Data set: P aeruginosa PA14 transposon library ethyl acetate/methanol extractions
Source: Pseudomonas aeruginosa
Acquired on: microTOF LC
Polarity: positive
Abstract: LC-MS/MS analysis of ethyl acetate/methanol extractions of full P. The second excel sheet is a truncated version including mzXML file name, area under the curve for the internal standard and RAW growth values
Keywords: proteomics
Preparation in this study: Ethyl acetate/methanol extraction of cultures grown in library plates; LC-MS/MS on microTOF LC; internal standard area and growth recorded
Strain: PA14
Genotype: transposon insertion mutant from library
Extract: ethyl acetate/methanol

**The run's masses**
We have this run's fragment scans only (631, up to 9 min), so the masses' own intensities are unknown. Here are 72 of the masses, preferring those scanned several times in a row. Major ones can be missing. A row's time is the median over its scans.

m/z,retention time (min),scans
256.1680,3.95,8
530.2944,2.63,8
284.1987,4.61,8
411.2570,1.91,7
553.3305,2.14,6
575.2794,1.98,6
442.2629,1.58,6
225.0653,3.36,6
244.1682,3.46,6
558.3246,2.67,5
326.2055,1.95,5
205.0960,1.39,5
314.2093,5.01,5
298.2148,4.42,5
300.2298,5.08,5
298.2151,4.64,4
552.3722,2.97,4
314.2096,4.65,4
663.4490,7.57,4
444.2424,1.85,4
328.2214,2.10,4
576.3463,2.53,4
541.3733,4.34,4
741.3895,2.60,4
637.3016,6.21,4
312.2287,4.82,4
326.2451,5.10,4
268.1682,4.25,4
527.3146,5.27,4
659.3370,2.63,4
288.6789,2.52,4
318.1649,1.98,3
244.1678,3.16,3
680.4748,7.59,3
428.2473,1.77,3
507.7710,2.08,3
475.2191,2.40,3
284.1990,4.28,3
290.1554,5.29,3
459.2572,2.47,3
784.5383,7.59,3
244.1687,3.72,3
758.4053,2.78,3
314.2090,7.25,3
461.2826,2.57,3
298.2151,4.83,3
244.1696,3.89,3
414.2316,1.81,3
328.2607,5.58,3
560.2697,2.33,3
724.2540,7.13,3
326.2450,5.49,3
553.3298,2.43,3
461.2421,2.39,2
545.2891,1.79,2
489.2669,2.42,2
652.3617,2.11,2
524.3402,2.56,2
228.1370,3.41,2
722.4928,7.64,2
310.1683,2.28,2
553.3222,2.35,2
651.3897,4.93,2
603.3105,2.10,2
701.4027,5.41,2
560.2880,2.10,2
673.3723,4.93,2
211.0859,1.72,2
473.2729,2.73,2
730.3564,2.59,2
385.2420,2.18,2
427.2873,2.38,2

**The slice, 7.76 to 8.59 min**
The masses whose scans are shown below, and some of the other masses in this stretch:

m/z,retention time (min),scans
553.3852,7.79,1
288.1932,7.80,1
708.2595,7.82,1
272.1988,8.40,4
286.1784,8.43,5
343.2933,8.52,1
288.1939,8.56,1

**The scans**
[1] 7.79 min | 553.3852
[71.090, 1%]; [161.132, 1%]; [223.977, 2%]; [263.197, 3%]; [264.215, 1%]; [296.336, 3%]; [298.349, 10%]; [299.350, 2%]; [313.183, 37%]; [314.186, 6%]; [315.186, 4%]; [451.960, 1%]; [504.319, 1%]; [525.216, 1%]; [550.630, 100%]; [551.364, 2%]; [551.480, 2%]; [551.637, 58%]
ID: Ion formula probably C30H58NaO5S+. Some main peaks are unassigned, so the spectrum may be mixed.

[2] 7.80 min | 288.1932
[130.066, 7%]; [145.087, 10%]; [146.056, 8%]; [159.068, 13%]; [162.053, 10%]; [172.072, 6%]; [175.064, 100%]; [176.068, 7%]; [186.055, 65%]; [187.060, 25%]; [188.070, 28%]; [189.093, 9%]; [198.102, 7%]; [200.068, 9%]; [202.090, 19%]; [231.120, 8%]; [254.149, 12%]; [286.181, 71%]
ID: Ion formula C18H26NO2+; adduct and structure open.

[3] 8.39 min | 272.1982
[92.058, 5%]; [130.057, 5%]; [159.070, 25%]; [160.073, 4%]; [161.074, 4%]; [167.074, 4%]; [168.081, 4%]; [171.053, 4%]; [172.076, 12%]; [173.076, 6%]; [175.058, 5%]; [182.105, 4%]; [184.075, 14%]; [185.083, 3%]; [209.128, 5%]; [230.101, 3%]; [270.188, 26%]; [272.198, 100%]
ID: Probably not a sample metabolite as such: magnesium adduct ion, MgC13H27N3Na+. This scan alone may not settle the call. Confidence 0.65.

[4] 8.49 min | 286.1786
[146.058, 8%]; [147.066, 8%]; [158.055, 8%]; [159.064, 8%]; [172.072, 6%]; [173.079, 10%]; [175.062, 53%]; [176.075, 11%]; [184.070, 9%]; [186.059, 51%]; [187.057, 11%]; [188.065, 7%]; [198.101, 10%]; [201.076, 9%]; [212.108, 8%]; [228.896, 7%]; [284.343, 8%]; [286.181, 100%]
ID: Ion formula probably C18H24NO2+.

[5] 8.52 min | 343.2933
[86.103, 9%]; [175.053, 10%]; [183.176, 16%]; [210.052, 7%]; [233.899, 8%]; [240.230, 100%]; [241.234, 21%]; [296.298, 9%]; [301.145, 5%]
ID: Ion formula probably C19H39N2O3+. This scan alone may not settle the call. Confidence 0.74.
Assigned peaks: m/z 240.230 C15H30NO+ loss of C4H9NO2; m/z 183.176 C12H23O+ loss of C7H16N2O2

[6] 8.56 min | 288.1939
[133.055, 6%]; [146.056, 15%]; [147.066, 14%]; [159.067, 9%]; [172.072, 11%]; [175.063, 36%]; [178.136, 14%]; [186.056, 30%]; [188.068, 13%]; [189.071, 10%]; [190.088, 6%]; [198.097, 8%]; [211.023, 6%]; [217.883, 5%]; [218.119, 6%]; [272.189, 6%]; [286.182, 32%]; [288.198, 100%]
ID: Ion formula probably C18H26NO2+. This scan alone may not settle the call.

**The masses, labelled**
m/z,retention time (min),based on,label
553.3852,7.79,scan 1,tentatively C30H58NaO5S+ (the spectrum may be mixed)
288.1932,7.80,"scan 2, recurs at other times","probably C18H26NO2+ (perhaps background, or a peak's tail)"
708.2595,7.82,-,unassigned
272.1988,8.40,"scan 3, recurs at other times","probably a magnesium adduct ion (perhaps background, or a peak's tail)"
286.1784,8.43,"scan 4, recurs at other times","tentatively C18H24NO2+ (perhaps background, or a peak's tail)"
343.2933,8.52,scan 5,tentatively C19H39N2O3+
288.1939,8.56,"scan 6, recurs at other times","tentatively C18H26NO2+ (perhaps background, or a peak's tail)"